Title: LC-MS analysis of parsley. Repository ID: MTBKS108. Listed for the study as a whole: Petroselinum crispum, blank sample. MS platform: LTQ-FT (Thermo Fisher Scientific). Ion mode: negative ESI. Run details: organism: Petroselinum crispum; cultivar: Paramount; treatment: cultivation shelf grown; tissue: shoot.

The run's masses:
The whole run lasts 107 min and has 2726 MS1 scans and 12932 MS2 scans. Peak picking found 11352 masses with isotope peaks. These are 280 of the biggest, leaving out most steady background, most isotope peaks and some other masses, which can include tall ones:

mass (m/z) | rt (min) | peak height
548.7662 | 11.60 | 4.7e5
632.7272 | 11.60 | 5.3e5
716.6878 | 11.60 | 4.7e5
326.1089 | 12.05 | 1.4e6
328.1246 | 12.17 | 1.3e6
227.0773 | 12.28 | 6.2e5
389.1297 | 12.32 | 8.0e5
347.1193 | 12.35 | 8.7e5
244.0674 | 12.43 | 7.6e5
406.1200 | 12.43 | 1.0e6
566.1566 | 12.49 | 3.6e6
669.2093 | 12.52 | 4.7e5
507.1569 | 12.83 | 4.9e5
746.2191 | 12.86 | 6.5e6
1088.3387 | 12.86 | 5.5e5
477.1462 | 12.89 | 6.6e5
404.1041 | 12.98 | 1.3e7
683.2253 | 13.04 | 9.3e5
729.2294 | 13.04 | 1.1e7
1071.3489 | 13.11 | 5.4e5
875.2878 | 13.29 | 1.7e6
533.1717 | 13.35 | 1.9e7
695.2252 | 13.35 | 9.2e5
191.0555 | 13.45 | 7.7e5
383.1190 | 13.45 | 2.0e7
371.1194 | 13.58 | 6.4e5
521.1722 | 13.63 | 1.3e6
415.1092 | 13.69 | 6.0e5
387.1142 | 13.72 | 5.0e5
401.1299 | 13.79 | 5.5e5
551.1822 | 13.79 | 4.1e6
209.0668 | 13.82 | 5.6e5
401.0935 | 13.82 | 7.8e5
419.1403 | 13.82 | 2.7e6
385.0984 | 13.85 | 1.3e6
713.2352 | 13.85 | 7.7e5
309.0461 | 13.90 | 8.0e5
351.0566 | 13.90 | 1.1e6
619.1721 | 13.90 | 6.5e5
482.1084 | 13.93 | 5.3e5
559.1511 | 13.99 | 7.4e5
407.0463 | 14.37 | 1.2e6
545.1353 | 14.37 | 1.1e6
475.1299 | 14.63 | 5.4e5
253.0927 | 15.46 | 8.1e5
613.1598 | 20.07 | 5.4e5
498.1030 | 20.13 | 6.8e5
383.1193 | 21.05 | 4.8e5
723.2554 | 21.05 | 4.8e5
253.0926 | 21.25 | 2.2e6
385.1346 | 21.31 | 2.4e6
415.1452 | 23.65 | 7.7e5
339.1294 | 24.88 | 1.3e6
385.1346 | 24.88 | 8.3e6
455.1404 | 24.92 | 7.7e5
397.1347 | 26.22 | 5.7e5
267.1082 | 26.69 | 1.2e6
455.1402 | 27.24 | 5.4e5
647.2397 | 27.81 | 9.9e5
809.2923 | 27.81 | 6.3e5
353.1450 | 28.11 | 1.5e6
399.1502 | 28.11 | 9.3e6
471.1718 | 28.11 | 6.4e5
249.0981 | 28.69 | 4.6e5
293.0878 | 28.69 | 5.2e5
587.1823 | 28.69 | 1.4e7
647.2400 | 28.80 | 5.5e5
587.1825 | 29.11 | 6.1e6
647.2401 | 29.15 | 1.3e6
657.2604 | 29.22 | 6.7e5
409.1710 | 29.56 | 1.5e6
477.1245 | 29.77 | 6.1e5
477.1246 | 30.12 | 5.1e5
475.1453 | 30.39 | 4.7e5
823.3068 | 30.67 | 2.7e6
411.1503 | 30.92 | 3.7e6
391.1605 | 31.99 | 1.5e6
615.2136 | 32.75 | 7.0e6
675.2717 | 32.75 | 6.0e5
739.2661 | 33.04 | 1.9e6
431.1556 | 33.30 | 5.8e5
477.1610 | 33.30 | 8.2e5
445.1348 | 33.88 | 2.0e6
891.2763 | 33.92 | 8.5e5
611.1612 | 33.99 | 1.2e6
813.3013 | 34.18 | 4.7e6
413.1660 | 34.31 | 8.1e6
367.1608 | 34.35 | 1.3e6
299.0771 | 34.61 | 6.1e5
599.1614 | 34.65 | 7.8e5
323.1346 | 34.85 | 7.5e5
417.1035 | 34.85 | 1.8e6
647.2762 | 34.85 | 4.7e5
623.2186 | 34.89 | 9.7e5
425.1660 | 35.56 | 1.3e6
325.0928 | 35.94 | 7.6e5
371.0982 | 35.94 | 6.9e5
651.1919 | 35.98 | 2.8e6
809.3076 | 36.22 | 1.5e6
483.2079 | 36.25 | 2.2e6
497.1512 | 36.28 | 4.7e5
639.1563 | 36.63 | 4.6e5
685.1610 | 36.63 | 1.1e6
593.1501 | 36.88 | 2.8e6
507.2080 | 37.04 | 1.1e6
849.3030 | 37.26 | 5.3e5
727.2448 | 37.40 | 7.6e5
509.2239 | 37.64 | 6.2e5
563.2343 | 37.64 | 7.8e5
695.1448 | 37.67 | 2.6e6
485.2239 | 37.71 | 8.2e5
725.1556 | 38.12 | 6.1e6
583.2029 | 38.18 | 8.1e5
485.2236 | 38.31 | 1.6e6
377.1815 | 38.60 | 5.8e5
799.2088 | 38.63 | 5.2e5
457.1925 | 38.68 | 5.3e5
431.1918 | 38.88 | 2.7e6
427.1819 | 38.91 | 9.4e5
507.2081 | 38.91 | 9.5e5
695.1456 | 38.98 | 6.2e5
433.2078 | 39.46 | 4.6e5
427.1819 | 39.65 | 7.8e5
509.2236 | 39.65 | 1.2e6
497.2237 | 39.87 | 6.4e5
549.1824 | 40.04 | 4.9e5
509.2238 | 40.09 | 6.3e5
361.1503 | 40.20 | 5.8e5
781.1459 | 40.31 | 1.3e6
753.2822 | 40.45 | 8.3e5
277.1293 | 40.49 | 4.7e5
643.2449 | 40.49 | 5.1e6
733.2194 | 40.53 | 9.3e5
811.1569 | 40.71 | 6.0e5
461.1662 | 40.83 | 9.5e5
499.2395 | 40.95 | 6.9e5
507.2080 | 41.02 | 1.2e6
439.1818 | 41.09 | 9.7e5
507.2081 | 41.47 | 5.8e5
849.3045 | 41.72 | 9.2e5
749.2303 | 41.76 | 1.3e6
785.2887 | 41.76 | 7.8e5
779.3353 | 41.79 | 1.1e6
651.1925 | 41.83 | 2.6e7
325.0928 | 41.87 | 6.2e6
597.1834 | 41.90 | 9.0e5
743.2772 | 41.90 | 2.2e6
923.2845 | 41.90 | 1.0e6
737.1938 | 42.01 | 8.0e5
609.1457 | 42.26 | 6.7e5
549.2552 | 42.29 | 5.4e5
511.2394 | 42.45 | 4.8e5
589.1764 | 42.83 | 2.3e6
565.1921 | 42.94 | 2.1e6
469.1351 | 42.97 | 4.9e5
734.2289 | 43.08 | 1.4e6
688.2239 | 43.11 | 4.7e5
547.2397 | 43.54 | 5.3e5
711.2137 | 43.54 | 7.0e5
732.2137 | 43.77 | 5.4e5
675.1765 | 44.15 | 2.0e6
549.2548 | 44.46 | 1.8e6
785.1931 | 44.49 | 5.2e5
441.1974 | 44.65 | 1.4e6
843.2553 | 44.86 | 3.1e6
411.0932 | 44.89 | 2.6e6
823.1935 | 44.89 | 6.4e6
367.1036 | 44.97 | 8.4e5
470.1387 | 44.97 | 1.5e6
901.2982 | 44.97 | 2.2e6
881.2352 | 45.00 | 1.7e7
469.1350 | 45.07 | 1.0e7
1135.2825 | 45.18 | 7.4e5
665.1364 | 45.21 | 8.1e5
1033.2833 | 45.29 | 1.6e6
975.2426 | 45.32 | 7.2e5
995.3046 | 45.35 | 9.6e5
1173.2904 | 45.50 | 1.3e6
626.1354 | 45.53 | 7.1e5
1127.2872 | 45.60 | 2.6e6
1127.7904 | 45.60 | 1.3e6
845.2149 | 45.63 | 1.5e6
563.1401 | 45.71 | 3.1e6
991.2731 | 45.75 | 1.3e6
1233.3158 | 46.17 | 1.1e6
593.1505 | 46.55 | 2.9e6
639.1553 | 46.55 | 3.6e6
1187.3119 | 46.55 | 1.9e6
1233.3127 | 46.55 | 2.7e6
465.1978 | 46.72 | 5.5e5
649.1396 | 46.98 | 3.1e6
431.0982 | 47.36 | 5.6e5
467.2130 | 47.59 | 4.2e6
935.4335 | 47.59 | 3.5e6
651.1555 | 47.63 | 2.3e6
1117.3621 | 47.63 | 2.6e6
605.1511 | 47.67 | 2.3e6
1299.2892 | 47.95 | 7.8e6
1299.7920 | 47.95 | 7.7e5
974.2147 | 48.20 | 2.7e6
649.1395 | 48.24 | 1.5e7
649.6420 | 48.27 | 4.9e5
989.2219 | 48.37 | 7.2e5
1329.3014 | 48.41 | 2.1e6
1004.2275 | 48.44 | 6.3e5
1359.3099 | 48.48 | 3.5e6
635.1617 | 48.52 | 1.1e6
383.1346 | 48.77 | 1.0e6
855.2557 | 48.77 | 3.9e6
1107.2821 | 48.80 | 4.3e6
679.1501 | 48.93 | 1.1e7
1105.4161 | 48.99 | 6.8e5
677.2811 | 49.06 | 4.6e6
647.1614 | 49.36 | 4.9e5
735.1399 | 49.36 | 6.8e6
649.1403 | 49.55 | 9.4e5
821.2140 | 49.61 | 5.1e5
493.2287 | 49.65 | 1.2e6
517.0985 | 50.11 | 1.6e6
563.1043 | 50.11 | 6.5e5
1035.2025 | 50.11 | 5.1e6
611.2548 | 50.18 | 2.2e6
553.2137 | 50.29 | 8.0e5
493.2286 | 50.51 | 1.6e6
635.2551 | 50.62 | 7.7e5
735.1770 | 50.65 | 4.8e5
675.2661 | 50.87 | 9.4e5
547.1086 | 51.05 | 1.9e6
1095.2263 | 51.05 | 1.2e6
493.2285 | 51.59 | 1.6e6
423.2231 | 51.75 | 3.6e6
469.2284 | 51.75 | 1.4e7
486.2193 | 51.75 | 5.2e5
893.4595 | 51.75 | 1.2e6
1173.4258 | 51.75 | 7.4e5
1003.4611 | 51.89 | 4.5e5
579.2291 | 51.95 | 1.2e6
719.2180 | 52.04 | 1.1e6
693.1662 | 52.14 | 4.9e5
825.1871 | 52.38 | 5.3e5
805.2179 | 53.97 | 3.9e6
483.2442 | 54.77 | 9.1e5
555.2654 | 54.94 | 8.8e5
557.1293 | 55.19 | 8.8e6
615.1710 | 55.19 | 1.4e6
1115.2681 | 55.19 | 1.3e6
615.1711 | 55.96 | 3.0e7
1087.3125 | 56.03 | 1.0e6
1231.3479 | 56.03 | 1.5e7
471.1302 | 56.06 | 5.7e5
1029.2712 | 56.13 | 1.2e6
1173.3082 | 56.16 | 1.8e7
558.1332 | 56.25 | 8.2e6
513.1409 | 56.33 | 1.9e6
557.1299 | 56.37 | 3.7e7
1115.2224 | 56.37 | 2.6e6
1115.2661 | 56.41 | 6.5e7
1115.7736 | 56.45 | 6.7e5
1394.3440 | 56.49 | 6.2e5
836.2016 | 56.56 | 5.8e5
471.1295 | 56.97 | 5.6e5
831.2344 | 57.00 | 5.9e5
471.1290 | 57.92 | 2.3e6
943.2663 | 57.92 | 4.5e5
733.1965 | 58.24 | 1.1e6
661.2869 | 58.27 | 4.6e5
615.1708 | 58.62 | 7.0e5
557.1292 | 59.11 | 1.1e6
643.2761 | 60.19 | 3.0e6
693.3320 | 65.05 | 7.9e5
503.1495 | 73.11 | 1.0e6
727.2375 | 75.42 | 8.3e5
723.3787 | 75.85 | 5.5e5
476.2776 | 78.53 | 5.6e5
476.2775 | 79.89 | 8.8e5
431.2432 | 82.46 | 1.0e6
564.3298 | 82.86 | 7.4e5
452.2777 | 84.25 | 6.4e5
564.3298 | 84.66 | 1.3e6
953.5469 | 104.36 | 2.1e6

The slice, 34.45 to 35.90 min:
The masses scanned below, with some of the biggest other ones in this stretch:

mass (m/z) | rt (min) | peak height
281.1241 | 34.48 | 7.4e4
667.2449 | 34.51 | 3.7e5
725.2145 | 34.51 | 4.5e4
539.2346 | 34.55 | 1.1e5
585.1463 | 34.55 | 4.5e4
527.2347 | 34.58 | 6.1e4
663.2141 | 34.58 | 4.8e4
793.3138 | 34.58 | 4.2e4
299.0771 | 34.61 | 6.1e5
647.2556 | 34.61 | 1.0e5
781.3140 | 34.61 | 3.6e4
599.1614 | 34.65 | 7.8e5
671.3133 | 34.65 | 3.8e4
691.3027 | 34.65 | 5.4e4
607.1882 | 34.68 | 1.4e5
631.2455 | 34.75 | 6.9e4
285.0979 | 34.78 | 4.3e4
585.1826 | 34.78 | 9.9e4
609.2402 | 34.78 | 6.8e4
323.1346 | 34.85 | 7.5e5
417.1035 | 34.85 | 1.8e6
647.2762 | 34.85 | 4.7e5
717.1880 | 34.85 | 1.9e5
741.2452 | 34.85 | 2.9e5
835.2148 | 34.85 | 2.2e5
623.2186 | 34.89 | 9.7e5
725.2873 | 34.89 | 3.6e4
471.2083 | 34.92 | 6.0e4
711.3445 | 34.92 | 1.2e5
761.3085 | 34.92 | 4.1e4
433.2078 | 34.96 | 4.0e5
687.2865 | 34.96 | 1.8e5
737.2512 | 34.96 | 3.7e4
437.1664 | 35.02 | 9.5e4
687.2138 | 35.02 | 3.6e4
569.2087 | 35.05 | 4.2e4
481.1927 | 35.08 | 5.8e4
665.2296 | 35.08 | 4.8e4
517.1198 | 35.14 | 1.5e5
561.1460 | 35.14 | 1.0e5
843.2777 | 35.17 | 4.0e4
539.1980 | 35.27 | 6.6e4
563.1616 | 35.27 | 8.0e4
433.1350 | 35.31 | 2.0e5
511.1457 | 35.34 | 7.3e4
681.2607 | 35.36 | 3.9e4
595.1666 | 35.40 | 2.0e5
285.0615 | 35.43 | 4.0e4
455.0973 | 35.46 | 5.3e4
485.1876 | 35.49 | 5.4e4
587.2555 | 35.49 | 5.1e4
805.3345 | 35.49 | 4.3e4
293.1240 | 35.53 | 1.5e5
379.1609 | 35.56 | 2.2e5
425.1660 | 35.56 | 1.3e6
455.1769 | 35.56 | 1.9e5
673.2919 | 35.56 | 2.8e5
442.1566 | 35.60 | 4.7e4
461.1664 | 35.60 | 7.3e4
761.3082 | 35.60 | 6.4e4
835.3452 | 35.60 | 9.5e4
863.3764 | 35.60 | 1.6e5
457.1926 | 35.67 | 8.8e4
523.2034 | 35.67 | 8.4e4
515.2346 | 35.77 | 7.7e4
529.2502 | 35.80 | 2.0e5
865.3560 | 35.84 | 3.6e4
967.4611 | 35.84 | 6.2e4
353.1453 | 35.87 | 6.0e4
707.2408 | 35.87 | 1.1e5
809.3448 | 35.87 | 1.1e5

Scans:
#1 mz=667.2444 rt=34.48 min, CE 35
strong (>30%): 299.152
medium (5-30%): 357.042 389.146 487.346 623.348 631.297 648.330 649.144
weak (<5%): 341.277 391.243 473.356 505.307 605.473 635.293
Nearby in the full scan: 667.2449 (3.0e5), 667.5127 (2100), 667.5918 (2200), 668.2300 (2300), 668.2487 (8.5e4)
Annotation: Ion formula probably C28H43O18-.

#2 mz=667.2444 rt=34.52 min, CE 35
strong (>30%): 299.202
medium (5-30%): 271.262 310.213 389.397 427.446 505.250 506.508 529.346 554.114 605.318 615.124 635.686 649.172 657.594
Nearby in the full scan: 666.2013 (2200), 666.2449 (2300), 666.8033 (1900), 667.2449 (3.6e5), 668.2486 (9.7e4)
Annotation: Formula candidates: C33H39N4O9S-, score 0.09. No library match.

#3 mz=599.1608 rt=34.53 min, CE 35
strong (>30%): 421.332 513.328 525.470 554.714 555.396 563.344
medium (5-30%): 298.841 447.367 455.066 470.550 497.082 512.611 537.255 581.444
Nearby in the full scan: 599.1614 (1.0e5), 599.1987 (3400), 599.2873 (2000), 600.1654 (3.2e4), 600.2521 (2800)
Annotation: Ion formula probably C26H31O16-. Some main peaks are unassigned, so the spectrum may be mixed.

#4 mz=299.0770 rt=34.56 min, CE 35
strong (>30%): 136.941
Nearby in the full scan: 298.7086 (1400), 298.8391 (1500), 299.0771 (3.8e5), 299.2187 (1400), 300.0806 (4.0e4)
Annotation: Ion formula probably C13H15O8-. Possibly formed in the source. Some main peaks are unassigned, so the spectrum may be mixed.

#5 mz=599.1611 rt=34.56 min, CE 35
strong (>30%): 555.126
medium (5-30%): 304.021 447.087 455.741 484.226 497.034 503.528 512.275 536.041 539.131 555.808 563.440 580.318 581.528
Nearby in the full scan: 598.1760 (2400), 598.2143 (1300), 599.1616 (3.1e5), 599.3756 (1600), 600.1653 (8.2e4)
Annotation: Ion formula probably C26H31O16-. This scan alone may not settle the call. Some main peaks are unassigned, so the spectrum may be mixed.

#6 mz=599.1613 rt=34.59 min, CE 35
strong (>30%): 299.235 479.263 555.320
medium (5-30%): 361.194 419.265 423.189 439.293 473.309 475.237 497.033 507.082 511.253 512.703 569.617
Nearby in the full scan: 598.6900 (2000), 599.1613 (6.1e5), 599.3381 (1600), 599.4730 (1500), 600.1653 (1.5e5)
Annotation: Ion formula probably C26H31O16-. This scan alone may not settle the call. Some main peaks are unassigned, so the spectrum may be mixed.

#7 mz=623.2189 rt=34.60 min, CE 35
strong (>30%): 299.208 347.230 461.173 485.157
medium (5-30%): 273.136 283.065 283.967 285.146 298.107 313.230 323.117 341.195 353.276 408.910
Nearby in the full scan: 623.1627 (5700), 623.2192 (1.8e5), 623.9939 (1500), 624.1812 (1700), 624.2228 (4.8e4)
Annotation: Formula candidates: C20H40N4O16P-, score 0.19. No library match.

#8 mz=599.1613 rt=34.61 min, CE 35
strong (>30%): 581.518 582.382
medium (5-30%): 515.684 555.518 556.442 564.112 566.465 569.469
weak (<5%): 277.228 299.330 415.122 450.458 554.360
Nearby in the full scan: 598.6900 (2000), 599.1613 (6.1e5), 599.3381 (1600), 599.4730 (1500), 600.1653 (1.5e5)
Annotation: Ion formula probably C26H31O16-. Some main peaks are unassigned, so the spectrum may be mixed.

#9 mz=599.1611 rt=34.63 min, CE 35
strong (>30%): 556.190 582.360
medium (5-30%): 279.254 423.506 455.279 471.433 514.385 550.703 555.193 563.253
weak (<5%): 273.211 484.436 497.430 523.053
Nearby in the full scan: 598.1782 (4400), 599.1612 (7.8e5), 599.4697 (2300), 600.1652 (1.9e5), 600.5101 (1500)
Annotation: Ion formula probably C26H31O16-. This scan alone may not settle the call. Some main peaks are unassigned, so the spectrum may be mixed.

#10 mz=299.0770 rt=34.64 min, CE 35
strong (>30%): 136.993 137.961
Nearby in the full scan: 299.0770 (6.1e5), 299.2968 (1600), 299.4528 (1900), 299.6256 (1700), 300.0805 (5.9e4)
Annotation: Ion formula probably C13H15O8-. Possibly formed in the source. Some main peaks are unassigned, so the spectrum may be mixed.

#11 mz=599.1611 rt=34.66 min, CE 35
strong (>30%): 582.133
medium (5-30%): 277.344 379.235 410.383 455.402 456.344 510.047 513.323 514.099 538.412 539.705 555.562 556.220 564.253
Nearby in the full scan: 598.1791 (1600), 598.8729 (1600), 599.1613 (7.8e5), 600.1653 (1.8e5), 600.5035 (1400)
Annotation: Ion formula probably C26H31O16-. This scan alone may not settle the call.

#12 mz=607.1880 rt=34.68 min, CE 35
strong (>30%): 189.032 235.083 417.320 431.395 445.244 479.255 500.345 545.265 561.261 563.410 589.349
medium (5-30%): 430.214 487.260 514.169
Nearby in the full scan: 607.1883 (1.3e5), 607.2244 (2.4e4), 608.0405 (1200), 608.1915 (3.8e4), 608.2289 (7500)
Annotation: Ion formula probably C25H35O17-. Some main peaks are unassigned, so the spectrum may be mixed.

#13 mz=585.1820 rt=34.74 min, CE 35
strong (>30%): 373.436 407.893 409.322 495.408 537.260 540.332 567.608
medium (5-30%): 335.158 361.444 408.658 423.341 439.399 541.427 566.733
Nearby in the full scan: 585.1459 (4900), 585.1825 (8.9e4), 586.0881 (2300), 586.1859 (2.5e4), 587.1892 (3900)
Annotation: Ion formula probably C26H33O15-. Some main peaks are unassigned, so the spectrum may be mixed.

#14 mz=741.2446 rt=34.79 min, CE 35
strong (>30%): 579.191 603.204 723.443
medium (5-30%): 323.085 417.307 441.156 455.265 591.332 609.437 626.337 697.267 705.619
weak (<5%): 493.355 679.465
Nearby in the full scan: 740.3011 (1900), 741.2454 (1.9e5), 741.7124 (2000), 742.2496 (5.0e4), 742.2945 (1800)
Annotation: Ion formula probably C30H45O21-.

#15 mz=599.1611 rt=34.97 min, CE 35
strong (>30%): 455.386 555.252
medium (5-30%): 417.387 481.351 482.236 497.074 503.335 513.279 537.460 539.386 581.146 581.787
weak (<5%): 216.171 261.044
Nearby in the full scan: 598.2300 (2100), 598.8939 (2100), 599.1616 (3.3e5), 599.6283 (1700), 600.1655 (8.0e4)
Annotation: Ion formula probably C26H31O16-. Some main peaks are unassigned, so the spectrum may be mixed.

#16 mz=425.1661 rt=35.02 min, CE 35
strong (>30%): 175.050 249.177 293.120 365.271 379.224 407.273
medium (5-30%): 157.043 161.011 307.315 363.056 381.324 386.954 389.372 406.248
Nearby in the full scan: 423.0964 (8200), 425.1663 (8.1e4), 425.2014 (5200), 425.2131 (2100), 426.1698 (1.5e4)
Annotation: Ion formula probably C17H29O12-. This scan alone may not settle the call. Some main peaks are unassigned, so the spectrum may be mixed.

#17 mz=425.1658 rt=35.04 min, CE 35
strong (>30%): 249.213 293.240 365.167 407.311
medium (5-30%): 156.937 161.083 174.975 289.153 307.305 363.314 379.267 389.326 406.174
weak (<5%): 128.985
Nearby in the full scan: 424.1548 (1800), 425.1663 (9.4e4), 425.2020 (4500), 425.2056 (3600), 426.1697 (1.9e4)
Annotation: Ion formula probably C17H29O12-. This scan alone may not settle the call. Some main peaks are unassigned, so the spectrum may be mixed.

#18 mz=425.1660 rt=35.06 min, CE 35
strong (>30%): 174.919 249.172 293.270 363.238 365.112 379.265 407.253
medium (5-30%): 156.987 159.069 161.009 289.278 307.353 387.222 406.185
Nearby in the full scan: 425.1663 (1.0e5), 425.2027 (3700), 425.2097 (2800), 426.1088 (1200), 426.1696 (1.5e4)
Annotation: Ion formula probably C17H29O12-. This scan alone may not settle the call. Some main peaks are unassigned, so the spectrum may be mixed.

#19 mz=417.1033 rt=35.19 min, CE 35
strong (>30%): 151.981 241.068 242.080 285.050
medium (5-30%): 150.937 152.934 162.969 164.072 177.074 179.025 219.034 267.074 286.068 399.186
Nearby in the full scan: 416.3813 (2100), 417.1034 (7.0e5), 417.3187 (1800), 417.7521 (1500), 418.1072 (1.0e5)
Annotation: Formula candidates: C13H27N2O7P2S-, score 0.22. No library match.

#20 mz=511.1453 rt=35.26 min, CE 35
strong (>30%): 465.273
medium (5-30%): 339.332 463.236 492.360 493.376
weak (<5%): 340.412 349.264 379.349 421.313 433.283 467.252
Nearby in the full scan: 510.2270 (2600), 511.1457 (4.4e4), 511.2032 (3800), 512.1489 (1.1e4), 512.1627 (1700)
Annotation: Ion formula probably C23H27O13-. Some main peaks are unassigned, so the spectrum may be mixed.

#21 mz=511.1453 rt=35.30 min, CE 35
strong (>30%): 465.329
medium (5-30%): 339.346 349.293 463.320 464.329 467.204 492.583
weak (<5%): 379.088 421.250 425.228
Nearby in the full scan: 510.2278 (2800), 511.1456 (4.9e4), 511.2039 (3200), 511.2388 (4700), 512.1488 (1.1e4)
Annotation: Ion formula probably C23H27O13-. Some main peaks are unassigned, so the spectrum may be mixed.

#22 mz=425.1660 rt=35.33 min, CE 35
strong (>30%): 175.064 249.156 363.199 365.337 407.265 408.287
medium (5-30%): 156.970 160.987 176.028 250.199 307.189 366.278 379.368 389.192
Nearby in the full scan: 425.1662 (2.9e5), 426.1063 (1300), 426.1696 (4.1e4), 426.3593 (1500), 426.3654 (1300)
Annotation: Ion formula probably C17H29O12-. This scan alone may not settle the call. Some main peaks are unassigned, so the spectrum may be mixed.

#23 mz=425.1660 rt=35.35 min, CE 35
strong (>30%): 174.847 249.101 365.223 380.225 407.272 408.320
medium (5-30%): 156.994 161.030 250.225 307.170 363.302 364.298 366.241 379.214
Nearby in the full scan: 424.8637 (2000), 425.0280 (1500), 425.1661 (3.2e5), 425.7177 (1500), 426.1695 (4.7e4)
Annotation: Ion formula probably C17H29O12-. This scan alone may not settle the call. Some main peaks are unassigned, so the spectrum may be mixed.

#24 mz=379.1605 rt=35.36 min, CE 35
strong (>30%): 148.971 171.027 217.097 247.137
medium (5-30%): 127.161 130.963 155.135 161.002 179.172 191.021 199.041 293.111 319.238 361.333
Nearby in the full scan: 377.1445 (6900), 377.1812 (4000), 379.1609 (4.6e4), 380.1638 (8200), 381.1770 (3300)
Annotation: This mass peaks at the same time as that of scan 16, and together they fit one molecule, C16H28O10, as [M+HCOO]- there and [M-H]- here. The ion is then C16H27O10-.

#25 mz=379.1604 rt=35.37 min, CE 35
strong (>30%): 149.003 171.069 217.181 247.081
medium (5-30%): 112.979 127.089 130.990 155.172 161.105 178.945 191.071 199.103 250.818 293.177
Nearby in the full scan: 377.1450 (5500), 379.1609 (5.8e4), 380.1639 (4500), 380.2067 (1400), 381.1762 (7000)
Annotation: This mass peaks at the same time as that of scan 16, and together they fit one molecule, C16H28O10, as [M+HCOO]- there and [M-H]- here. So this ion is probably C16H27O10-.

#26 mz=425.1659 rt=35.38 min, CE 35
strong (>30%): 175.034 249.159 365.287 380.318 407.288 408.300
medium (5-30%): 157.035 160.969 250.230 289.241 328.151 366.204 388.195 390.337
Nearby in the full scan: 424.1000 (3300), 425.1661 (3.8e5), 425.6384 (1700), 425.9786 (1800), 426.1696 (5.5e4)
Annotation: Ion formula probably C17H29O12-. This scan alone may not settle the call. Some main peaks are unassigned, so the spectrum may be mixed.

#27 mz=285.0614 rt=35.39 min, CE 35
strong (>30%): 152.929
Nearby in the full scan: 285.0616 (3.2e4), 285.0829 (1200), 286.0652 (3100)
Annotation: Ion formula probably C12H13O8-. This scan alone may not settle the call. Some main peaks are unassigned, so the spectrum may be mixed.

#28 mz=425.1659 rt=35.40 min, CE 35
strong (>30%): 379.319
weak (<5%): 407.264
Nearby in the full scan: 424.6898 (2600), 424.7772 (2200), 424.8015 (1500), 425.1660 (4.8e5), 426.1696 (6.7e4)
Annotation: Ion formula probably C17H29O12-. This scan alone may not settle the call. Some main peaks are unassigned, so the spectrum may be mixed.

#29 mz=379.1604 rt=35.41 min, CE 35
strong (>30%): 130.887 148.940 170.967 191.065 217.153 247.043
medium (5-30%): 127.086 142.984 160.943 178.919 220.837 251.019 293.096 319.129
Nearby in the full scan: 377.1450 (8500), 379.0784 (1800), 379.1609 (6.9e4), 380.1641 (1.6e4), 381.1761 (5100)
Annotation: This mass peaks at the same time as that of scan 16, and together they fit one molecule, C16H28O10, as [M+HCOO]- there and [M-H]- here. The ion is then C16H27O10-.

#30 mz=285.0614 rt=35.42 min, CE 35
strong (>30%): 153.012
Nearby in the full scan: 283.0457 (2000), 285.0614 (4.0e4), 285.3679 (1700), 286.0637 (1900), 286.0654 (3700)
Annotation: Ion formula probably C12H13O8-. This scan alone may not settle the call. Some main peaks are unassigned, so the spectrum may be mixed.

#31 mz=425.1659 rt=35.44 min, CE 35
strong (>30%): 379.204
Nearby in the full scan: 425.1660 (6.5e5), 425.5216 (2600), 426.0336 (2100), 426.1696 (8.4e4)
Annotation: Ion formula probably C17H29O12-. This scan alone may not settle the call. Some main peaks are unassigned, so the spectrum may be mixed.

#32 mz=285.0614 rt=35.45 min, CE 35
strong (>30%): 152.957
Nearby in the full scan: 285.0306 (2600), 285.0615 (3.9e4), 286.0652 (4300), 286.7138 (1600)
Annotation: Ion formula C12H13O8-; adduct and structure open. This scan alone may not settle the call. Some main peaks are unassigned, so the spectrum may be mixed.

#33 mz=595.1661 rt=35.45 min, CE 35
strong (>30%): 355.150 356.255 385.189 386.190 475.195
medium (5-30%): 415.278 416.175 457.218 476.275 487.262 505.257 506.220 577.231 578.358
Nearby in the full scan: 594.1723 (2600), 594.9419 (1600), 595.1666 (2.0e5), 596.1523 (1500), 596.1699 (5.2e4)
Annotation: Formula candidates: C22H36N4O9PS2-, score 0.19. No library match.

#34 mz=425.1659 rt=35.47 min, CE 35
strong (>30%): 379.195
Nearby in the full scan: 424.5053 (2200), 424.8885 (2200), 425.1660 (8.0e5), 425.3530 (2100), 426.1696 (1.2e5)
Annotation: Ion formula probably C17H29O12-. This scan alone may not settle the call. Some main peaks are unassigned, so the spectrum may be mixed.

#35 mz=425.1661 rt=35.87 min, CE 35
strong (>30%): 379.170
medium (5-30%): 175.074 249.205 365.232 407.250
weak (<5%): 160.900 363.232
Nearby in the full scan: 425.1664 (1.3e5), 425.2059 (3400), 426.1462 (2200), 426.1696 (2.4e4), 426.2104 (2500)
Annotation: Ion formula C17H29O12-; adduct and structure open. This scan alone may not settle the call. Some main peaks are unassigned, so the spectrum may be mixed.

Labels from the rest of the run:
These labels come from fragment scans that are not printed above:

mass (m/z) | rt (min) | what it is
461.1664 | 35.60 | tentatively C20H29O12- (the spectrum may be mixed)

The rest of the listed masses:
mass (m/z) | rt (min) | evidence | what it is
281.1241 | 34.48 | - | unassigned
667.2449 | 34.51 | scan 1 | tentatively C28H43O18-
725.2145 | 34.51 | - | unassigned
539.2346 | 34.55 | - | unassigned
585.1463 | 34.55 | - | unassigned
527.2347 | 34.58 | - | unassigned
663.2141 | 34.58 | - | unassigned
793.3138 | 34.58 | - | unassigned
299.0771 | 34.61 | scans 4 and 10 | tentatively C13H15O8- (the spectrum may be mixed)
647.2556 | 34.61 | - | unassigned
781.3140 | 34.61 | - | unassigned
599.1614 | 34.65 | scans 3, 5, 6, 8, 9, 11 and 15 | tentatively C26H31O16- (the spectrum may be mixed)
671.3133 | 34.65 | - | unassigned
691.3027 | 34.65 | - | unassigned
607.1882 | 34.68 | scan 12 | tentatively C25H35O17- (the spectrum may be mixed)
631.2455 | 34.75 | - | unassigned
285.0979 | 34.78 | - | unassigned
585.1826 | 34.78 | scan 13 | tentatively C26H33O15- (the spectrum may be mixed)
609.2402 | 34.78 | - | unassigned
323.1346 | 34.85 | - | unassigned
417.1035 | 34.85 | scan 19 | unassigned
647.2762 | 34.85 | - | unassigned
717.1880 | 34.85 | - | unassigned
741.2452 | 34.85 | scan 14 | tentatively C30H45O21-
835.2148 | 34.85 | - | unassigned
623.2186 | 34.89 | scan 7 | unassigned
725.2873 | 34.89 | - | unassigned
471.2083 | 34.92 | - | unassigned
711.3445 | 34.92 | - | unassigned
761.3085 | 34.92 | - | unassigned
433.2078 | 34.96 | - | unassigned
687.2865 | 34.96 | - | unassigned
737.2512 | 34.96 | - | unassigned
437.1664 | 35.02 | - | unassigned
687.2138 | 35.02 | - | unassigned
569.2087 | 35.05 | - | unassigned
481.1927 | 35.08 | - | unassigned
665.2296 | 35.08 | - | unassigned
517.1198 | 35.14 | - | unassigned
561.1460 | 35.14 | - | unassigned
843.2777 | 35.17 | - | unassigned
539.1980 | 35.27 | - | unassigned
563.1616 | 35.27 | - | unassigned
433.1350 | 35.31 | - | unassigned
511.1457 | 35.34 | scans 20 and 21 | tentatively C23H27O13- (the spectrum may be mixed)
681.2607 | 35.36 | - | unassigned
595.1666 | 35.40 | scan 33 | unassigned
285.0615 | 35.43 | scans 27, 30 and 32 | tentatively C12H13O8- (the spectrum may be mixed)
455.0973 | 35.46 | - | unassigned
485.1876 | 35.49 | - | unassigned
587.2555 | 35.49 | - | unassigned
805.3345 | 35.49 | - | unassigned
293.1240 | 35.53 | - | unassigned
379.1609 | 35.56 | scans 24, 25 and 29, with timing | probably [M-H]- of the molecule that gives 425.1660 (tentatively C16H28O10)
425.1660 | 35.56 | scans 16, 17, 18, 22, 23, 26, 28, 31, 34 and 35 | tentatively C17H29O12- (the spectrum may be mixed), which with 379.1609 and 442.1566 fits [M+HCOO]- of C16H28O10
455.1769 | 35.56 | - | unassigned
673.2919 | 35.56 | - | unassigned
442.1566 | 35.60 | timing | probably [M+NO3]- of the molecule that gives 425.1660 (tentatively C16H28O10)
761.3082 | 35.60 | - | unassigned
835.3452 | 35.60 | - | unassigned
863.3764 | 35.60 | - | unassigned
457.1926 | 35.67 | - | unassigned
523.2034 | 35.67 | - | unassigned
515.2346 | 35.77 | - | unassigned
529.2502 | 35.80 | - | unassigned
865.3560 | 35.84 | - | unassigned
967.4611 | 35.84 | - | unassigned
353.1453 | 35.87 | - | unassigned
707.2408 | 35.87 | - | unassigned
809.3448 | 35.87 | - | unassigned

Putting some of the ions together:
- At 35.56 min, 3 masses probably come from one molecule, C16H28O10: 425.1660 [M+HCOO]-, 379.1609 [M-H]- and 442.1566 [M+NO3]-.